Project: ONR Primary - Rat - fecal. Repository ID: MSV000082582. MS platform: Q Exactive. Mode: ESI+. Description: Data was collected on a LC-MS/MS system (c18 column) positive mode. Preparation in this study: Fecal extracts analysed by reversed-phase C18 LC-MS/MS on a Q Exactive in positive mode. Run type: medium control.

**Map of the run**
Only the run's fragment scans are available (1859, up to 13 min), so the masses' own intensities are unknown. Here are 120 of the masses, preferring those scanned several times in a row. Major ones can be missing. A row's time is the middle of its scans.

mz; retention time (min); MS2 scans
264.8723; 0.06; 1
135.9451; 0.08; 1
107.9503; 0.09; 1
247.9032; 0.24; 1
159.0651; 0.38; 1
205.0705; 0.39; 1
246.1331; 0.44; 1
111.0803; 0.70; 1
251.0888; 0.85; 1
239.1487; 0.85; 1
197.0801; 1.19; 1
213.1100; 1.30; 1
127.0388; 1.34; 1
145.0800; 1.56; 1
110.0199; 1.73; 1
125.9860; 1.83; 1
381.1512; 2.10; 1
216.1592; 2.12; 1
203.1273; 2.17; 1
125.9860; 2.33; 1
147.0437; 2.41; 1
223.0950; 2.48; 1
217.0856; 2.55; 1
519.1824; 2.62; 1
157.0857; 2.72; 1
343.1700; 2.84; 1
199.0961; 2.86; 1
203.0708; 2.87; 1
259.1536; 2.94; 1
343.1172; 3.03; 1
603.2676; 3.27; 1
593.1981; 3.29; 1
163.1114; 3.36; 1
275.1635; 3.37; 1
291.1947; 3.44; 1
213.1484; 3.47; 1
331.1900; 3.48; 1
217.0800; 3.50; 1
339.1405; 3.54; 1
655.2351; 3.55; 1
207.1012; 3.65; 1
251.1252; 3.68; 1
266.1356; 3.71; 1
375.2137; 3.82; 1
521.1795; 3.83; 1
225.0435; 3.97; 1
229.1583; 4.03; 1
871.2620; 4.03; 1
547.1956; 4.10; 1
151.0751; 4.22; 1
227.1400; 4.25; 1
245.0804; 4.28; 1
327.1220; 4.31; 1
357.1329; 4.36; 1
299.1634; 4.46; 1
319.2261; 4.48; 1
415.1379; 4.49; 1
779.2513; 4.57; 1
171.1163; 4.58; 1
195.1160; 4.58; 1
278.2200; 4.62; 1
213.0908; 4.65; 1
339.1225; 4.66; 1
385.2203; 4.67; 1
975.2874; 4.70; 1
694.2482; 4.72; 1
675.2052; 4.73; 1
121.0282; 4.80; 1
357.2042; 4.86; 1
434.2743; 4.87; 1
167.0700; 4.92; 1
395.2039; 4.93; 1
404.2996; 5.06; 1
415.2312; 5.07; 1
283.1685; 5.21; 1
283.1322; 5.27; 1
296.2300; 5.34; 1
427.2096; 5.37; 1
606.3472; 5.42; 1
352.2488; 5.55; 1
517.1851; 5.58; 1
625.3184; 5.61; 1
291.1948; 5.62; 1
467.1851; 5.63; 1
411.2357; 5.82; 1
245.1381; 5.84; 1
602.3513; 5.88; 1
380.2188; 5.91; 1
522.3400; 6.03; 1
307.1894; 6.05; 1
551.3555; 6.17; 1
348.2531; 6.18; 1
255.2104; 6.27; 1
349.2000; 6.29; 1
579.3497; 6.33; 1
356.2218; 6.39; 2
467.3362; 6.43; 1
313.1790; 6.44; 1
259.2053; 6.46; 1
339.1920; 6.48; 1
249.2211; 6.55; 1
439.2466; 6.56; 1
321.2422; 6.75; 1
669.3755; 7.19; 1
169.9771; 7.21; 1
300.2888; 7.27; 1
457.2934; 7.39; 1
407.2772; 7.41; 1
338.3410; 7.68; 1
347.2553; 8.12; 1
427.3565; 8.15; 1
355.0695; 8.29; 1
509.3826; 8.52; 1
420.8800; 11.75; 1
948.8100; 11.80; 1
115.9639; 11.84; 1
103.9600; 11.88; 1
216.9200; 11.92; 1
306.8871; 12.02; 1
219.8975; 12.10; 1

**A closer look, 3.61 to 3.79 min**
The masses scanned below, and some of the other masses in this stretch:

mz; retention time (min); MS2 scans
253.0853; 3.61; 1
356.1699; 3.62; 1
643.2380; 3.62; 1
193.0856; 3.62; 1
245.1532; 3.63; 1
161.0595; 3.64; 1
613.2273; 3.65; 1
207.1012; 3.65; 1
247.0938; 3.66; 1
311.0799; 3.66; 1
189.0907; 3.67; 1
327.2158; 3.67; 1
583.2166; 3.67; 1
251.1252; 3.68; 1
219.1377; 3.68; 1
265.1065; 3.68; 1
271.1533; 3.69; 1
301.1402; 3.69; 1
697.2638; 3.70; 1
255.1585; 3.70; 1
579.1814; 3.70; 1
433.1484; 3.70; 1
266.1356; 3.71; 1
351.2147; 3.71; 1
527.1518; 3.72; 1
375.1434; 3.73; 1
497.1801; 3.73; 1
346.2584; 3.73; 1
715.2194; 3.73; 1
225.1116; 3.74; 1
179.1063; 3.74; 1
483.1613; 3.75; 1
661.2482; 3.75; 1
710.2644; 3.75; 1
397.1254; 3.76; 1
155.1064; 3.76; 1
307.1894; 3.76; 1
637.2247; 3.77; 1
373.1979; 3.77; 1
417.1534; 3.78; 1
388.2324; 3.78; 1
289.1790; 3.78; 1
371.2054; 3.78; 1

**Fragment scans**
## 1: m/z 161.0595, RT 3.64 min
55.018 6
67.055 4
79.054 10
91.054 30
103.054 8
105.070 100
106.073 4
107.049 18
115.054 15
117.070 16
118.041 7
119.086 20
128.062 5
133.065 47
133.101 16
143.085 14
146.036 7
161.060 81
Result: Composition C10H9O2+; not identified further.
Fragment ions:
161.060 = precursor
133.065 = C9H9O+
117.070 = C9H9+
115.054 = C9H7+
107.049 = C7H7O+
105.070 = C8H9+
103.054 = C8H7+
91.054 = C7H7+
79.054 = C6H7+
55.018 = C3H3O+

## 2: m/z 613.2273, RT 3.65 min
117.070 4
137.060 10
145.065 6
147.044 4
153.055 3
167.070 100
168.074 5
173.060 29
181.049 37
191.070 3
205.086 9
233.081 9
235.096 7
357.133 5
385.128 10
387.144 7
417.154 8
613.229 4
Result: Ion formula probably C32H37O12+. Class: Furanoid lignans.
Fragment ions:
613.229 = precursor
417.154 = C22H25O8+
387.144 = C21H23O7+
385.128 = C21H21O7+
357.133 = C20H21O6+
235.096 = C13H15O4+
233.081 = C13H13O4+
205.086 = C12H13O3+
181.049 = C9H9O4+
173.060 = C11H9O2+
167.070 = C9H11O3+
147.044 = C9H7O2+
145.065 = C10H9O+
137.060 = C8H9O2+

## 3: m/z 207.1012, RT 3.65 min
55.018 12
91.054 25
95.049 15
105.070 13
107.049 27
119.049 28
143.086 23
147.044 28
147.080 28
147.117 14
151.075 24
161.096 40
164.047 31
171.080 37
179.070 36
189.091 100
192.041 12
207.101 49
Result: Composition C12H15O3+; not identified further.
Fragment ions:
207.101 = precursor
189.091 = C12H13O2+
179.070 = C10H11O3+
171.080 = C12H11O+
164.047 = C9H8O3+•
161.096 = C11H13O+
151.075 = C9H11O2+
147.080 = C10H11O+
147.044 = C9H7O2+
143.086 = C11H11+
119.049 = C8H7O+
107.049 = C7H7O+
105.070 = C8H9+
95.049 = C6H7O+
91.054 = C7H7+
55.018 = C3H3O+
Possible structures for C12H14O3 [M+H]+ (probability):
CCCCC1OC(=O)c2cccc(O)c21 0.05
9-butylidene-8,10-dioxatricyclo[4.3.1.01,6]dec-4-en-7-one, CCCC=C1OC(=O)C23C=CCCC12O3 0.04
1-oxaspiro[5.7]trideca-3,9-diene-2,5-dione, O=C1C=CC(=O)C2(CCC=CCCC2)O1 0.03
not listed 0.88

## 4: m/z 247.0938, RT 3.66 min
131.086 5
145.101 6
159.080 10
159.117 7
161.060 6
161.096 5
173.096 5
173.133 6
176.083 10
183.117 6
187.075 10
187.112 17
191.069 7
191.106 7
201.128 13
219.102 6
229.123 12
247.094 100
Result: Composition C12H16NaO4+; not identified further. Another ion of the same compound would help confirm this.
Fragment ions:
247.094 = precursor
191.069 = C11H11O3+
187.075 = C12H11O2+
176.083 = C11H12O2+•
173.096 = C12H13O+
161.096 = C11H13O+
161.060 = C10H9O2+
159.080 = C11H11O+
145.101 = C11H13+
131.086 = C10H11+

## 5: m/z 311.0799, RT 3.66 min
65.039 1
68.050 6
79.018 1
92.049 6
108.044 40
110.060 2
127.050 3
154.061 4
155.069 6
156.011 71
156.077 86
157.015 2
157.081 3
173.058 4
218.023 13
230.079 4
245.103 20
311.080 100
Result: [M+H]+ of Sulfadimethoxine (C12H14N4O4S); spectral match. COc1cc(NS(=O)(=O)c2ccc(N)cc2)nc(OC)n1 The spectrum does not separate it from Sulfadoxine (COc1ncnc(NS(=O)(=O)c2ccc(N)cc2)c1OC).
Fragment ions:
311.080 = precursor
245.103 = C12H13N4O2+
218.023 = C6H8N3O4S+
156.077 = C6H10N3O2+
156.011 = C6H6NO2S+
154.061 = C6H8N3O2+
127.050 = C5H7N2O2+
110.060 = C6H8NO+
108.044 = C6H6NO+
92.049 = C6H6N+
65.039 = C5H5+

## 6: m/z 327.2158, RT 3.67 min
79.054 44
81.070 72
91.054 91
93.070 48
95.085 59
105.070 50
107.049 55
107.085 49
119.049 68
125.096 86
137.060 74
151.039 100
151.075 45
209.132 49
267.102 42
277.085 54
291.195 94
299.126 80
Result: Ion C18H31O5+, likely [M+H]+ of C18H30O5; structure open.
Fragment ions:
291.195 = C18H27O3+
209.132 = C16H17+
151.075 = C9H11O2+
151.039 = C8H7O3+
137.060 = C8H9O2+
125.096 = C8H13O+
119.049 = C8H7O+
107.085 = C8H11+
107.049 = C7H7O+
105.070 = C8H9+
95.085 = C7H11+
93.070 = C7H9+
91.054 = C7H7+
81.070 = C6H9+
79.054 = C6H7+

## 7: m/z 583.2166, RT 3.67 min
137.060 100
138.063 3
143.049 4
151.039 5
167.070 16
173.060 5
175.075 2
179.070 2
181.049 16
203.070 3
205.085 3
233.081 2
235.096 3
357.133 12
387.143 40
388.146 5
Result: Composition C31H35O11+; not identified further. Class: Furanoid lignans.
Fragment ions:
387.143 = C21H23O7+
357.133 = C20H21O6+
181.049 = C9H9O4+
173.060 = C11H9O2+
167.070 = C9H11O3+
151.039 = C8H7O3+
143.049 = C10H7O+
137.060 = C8H9O2+

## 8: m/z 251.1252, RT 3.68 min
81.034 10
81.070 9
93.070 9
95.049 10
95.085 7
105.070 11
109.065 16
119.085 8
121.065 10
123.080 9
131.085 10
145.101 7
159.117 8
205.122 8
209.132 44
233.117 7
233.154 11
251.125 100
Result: Fragments with one fitting formula: 123.080 C8H11O+, 109.065 C7H9O+, 95.085 C7H11+, 95.049 C6H7O+, 93.070 C7H9+, 81.070 C6H9+, 81.034 C5H5O+.

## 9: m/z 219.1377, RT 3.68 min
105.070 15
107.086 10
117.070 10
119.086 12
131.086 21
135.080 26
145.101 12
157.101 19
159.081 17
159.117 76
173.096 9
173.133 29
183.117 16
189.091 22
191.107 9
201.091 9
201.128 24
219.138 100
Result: Composition C14H19O2+; not identified further.
Fragment ions:
219.138 = precursor
201.128 = C14H17O+
191.107 = C12H15O2+
189.091 = C12H13O2+
183.117 = C14H15+
173.133 = C13H17+
173.096 = C12H13O+
159.117 = C12H15+
159.081 = C11H11O+
157.101 = C12H13+
145.101 = C11H13+
135.080 = C9H11O+
131.086 = C10H11+
119.086 = C9H11+
117.070 = C9H9+
107.086 = C8H11+
105.070 = C8H9+

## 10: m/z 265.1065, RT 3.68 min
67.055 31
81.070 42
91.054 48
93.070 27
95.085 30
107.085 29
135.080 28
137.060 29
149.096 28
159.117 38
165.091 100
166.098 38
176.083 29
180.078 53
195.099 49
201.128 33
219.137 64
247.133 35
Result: Composition C14H17O5+; not identified further.
Fragment ions:
180.078 = C10H12O3+•
176.083 = C11H12O2+•
166.098 = C10H14O2+•
165.091 = C10H13O2+
159.117 = C12H15+
149.096 = C10H13O+
137.060 = C8H9O2+
135.080 = C9H11O+
107.085 = C8H11+
95.085 = C7H11+
93.070 = C7H9+
91.054 = C7H7+
81.070 = C6H9+
67.055 = C5H7+

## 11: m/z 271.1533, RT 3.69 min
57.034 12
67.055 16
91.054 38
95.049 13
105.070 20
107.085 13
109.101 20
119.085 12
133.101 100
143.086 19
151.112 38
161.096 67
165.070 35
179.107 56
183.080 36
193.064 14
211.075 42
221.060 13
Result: Composition C14H23O5+; not identified further.
Fragment ions:
183.080 = C13H11O+
179.107 = C11H15O2+
161.096 = C11H13O+
151.112 = C10H15O+
143.086 = C11H11+
133.101 = C10H13+
119.085 = C9H11+
109.101 = C8H13+
107.085 = C8H11+
105.070 = C8H9+
95.049 = C6H7O+
91.054 = C7H7+
67.055 = C5H7+
57.034 = C3H5O+

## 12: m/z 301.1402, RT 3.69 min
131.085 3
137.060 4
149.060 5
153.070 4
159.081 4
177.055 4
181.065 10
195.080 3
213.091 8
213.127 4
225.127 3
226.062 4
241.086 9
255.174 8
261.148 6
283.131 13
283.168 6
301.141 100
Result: Ion formula probably C16H22NaO4+.
Fragment ions:
301.141 = precursor
283.131 = C16H20NaO3+
261.148 = C16H21O3+
225.127 = C16H17O+
213.127 = C15H17O+
213.091 = C14H13O2+
195.080 = C14H11O+
181.065 = C13H9O+
177.055 = C10H9O3+
159.081 = C11H11O+
153.070 = C12H9+
149.060 = C9H9O2+
137.060 = C8H9O2+
131.085 = C10H11+

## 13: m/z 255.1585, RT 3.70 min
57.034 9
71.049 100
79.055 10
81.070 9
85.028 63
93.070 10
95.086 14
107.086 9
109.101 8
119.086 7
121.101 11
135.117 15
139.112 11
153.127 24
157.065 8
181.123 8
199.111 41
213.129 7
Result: Composition C14H23O4+; not identified further.
Fragment ions:
181.123 = C11H17O2+
157.065 = C11H9O+
153.127 = C10H17O+
139.112 = C9H15O+
135.117 = C10H15+
121.101 = C9H13+
119.086 = C9H11+
109.101 = C8H13+
107.086 = C8H11+
95.086 = C7H11+
93.070 = C7H9+
85.028 = C4H5O2+
81.070 = C6H9+
79.055 = C6H7+
71.049 = C4H7O+
57.034 = C3H5O+

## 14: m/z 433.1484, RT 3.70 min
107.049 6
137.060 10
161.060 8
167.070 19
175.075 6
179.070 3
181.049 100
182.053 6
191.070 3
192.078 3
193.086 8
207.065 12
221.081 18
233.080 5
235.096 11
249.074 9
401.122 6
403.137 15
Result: Ion C22H25O9+, likely [M+H]+ of C22H24O9; structure open.
Fragment ions:
403.137 = C21H23O8+
235.096 = C13H15O4+
233.080 = C13H13O4+
221.081 = C12H13O4+
207.065 = C11H11O4+
193.086 = C11H13O3+
181.049 = C9H9O4+
175.075 = C11H11O2+
167.070 = C9H11O3+
161.060 = C10H9O2+
137.060 = C8H9O2+
107.049 = C7H7O+

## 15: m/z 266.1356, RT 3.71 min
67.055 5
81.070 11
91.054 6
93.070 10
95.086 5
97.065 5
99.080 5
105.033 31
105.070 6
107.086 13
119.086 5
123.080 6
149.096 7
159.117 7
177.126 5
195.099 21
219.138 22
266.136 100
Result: Ion formula probably C12H21NNaO4+. Another ion of the same compound would help confirm this.
Fragment ions:
266.136 = precursor
195.099 = C9H16NaO3+
177.126 = C12H17O+
149.096 = C10H13O+
123.080 = C8H11O+
119.086 = C9H11+
107.086 = C8H11+
105.070 = C8H9+
105.033 = C7H5O+
99.080 = C6H11O+
97.065 = C6H9O+
95.086 = C7H11+
93.070 = C7H9+
91.054 = C7H7+
81.070 = C6H9+
67.055 = C5H7+

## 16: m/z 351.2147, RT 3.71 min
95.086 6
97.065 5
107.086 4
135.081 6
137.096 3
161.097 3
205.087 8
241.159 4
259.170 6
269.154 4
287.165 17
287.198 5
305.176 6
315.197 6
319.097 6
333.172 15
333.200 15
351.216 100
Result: Ion formula probably C20H31O5+. Another ion of the same compound would help confirm this.
Fragment ions:
351.216 = precursor
305.176 = C18H25O4+
287.165 = C18H23O3+
269.154 = C18H21O2+
259.170 = C17H23O2+
241.159 = C17H21O+
205.087 = C12H13O3+
161.097 = C11H13O+
137.096 = C9H13O+
135.081 = C9H11O+
107.086 = C8H11+
97.065 = C6H9O+
95.086 = C7H11+

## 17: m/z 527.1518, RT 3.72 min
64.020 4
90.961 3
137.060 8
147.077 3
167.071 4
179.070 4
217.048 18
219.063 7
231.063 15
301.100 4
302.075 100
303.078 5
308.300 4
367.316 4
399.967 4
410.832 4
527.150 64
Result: Ion formula probably C25H28NaO11+.
Fragment ions:
527.150 = precursor
302.075 = C14H15NaO6+•
231.063 = C11H12NaO4+
219.063 = C10H12NaO4+
217.048 = C10H10NaO4+
179.070 = C10H11O3+
137.060 = C8H9O2+

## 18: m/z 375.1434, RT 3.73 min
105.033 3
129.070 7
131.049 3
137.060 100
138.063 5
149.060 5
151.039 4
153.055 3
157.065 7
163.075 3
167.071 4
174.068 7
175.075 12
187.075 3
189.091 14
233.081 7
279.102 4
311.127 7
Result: Level 3: C20H22O7 | [M+H]+ | Nortrachelogenin or isomer | COc1cc(CC2COC(=O)C2(O)Cc2ccc(O)c(OC)c2)ccc1O.
Fragment ions:
279.102 = C18H15O3+
233.081 = C13H13O4+
189.091 = C12H13O2+
187.075 = C12H11O2+
175.075 = C11H11O2+
163.075 = C10H11O2+
157.065 = C11H9O+
149.060 = C9H9O2+
137.060 = C8H9O2+
131.049 = C9H7O+
129.070 = C10H9+

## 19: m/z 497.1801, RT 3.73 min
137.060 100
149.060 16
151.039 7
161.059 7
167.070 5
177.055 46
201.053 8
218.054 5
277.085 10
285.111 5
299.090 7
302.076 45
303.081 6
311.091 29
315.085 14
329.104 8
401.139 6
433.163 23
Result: Ion C27H29O9+, likely [M+H]+ of C27H28O9; structure open.
Fragment ions:
433.163 = C26H25O6+
401.139 = C25H21O5+
315.085 = C17H15O6+
311.091 = C18H15O5+
285.111 = C17H17O4+
277.085 = C18H13O3+
177.055 = C10H9O3+
167.070 = C9H11O3+
161.059 = C10H9O2+
151.039 = C8H7O3+
149.060 = C9H9O2+
137.060 = C8H9O2+

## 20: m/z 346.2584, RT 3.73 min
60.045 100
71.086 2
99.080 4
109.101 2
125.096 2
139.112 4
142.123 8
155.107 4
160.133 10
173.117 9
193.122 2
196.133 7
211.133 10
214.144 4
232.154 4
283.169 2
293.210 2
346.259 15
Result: Ion C18H36NO5+, likely [M+H]+ of C18H35NO5; structure open. This scan alone may not settle the call.
Fragment ions:
346.259 = precursor
232.154 = C11H22NO4+
173.117 = C9H17O3+
160.133 = C8H18NO2+
155.107 = C9H15O2+
142.123 = C8H16NO+
99.080 = C6H11O+
60.045 = C2H6NO+

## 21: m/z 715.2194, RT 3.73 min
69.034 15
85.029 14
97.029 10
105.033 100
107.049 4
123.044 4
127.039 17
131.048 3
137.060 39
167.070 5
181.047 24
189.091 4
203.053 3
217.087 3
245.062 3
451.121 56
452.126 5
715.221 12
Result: Fragments with one fitting formula: 137.060 C8H9O2+, 127.039 C6H7O3+, 97.029 C5H5O2+, 85.029 C4H5O2+, 69.034 C4H5O+.

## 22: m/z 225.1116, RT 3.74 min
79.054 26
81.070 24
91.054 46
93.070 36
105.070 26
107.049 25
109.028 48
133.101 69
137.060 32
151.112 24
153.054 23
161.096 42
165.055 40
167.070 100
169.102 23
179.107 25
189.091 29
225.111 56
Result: Composition C12H17O4+; not identified further.
Fragment ions:
225.111 = precursor
189.091 = C12H13O2+
179.107 = C11H15O2+
167.070 = C9H11O3+
165.055 = C9H9O3+
161.096 = C11H13O+
153.054 = C8H9O3+
151.112 = C10H15O+
137.060 = C8H9O2+
133.101 = C10H13+
109.028 = C6H5O2+
107.049 = C7H7O+
105.070 = C8H9+
93.070 = C7H9+
91.054 = C7H7+
81.070 = C6H9+
79.054 = C6H7+

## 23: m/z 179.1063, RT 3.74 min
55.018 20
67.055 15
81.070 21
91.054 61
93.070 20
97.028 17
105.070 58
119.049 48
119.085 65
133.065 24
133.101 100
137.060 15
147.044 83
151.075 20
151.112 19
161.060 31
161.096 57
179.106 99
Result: Composition C11H15O2+; not identified further.
Fragment ions:
179.106 = precursor
161.096 = C11H13O+
151.112 = C10H15O+
151.075 = C9H11O2+
137.060 = C8H9O2+
133.101 = C10H13+
133.065 = C9H9O+
119.085 = C9H11+
119.049 = C8H7O+
105.070 = C8H9+
97.028 = C5H5O2+
93.070 = C7H9+
91.054 = C7H7+
81.070 = C6H9+
67.055 = C5H7+
55.018 = C3H3O+

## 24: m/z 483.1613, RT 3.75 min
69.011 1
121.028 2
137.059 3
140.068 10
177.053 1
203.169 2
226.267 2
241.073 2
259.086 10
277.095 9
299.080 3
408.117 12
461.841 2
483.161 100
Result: Ion formula probably C24H28NaO9+. Another ion of the same compound would help confirm this.

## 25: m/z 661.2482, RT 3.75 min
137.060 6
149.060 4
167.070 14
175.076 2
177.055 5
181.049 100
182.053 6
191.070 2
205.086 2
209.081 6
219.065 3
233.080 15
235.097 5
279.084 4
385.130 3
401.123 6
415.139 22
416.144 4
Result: Ion C33H41O14+, likely [M+H]+ of C33H40O14; structure open.
Fragment ions:
415.139 = C22H23O8+
401.123 = C21H21O8+
235.097 = C13H15O4+
233.080 = C13H13O4+
209.081 = C11H13O4+
181.049 = C9H9O4+
177.055 = C10H9O3+
167.070 = C9H11O3+
137.060 = C8H9O2+

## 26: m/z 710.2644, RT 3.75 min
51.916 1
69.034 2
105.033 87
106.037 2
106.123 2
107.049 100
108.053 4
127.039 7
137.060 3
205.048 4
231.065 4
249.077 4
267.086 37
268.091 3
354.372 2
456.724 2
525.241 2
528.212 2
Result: Fragments with one fitting formula: 127.039 C6H7O3+, 107.049 C7H7O+.

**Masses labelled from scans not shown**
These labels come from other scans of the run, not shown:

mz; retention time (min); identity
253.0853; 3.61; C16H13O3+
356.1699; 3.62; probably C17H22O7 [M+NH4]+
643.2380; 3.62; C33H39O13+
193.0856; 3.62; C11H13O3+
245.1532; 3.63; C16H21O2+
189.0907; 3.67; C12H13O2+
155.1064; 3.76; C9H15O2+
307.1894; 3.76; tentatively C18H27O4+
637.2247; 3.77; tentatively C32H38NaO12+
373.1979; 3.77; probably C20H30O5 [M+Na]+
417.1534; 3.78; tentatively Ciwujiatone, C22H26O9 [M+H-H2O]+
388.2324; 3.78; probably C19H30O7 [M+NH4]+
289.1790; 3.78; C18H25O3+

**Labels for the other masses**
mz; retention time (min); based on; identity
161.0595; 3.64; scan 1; C10H9O2+
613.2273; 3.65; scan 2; tentatively C32H37O12+
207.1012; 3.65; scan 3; C12H15O3+
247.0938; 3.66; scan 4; probably C12H16NaO4+
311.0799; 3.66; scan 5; putatively Sulfadimethoxine or an isomer, C12H14N4O4S [M+H]+, often an added standard
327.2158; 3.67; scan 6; probably C18H30O5 [M+H]+
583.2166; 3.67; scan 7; C31H35O11+
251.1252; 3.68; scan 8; unknown
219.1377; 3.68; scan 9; C14H19O2+
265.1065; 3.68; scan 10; C14H17O5+
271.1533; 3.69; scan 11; C14H23O5+
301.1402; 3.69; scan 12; tentatively C16H22NaO4+
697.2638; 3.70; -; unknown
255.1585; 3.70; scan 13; C14H23O4+
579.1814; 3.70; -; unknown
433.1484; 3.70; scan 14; probably C22H24O9 [M+H]+
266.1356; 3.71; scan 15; tentatively C12H21NNaO4+
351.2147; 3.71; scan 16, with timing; probably [M+H]+ of the molecule that gives 373.1979 (C20H30O5)
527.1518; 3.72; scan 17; tentatively C25H28NaO11+
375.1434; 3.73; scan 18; tentatively Nortrachelogenin or an isomer, C20H22O7 [M+H]+
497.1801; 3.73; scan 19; probably C27H28O9 [M+H]+
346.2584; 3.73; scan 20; probably C18H35NO5 [M+H]+
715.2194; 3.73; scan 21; unknown
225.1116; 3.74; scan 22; C12H17O4+
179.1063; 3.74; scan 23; C11H15O2+
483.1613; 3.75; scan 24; tentatively C24H28NaO9+
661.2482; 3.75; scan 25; probably C33H40O14 [M+H]+
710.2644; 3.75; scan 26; unknown
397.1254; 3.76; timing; probably [M+Na]+ of the molecule that gives 375.1434 (tentatively Nortrachelogenin or an isomer)
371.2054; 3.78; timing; probably [M+H]+ of the molecule that gives 388.2324 (C19H30O7)

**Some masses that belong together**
- At 3.73 min, 2 masses probably come from one molecule, tentatively Nortrachelogenin or an isomer (C20H22O7): 375.1434 [M+H]+ and 397.1254 [M+Na]+.
- At 3.77 min, 2 masses probably come from one molecule, C20H30O5: 373.1979 [M+Na]+ and 351.2147 [M+H]+.
- At 3.78 min, 2 masses probably come from one molecule, C19H30O7: 388.2324 [M+NH4]+ and 371.2054 [M+H]+.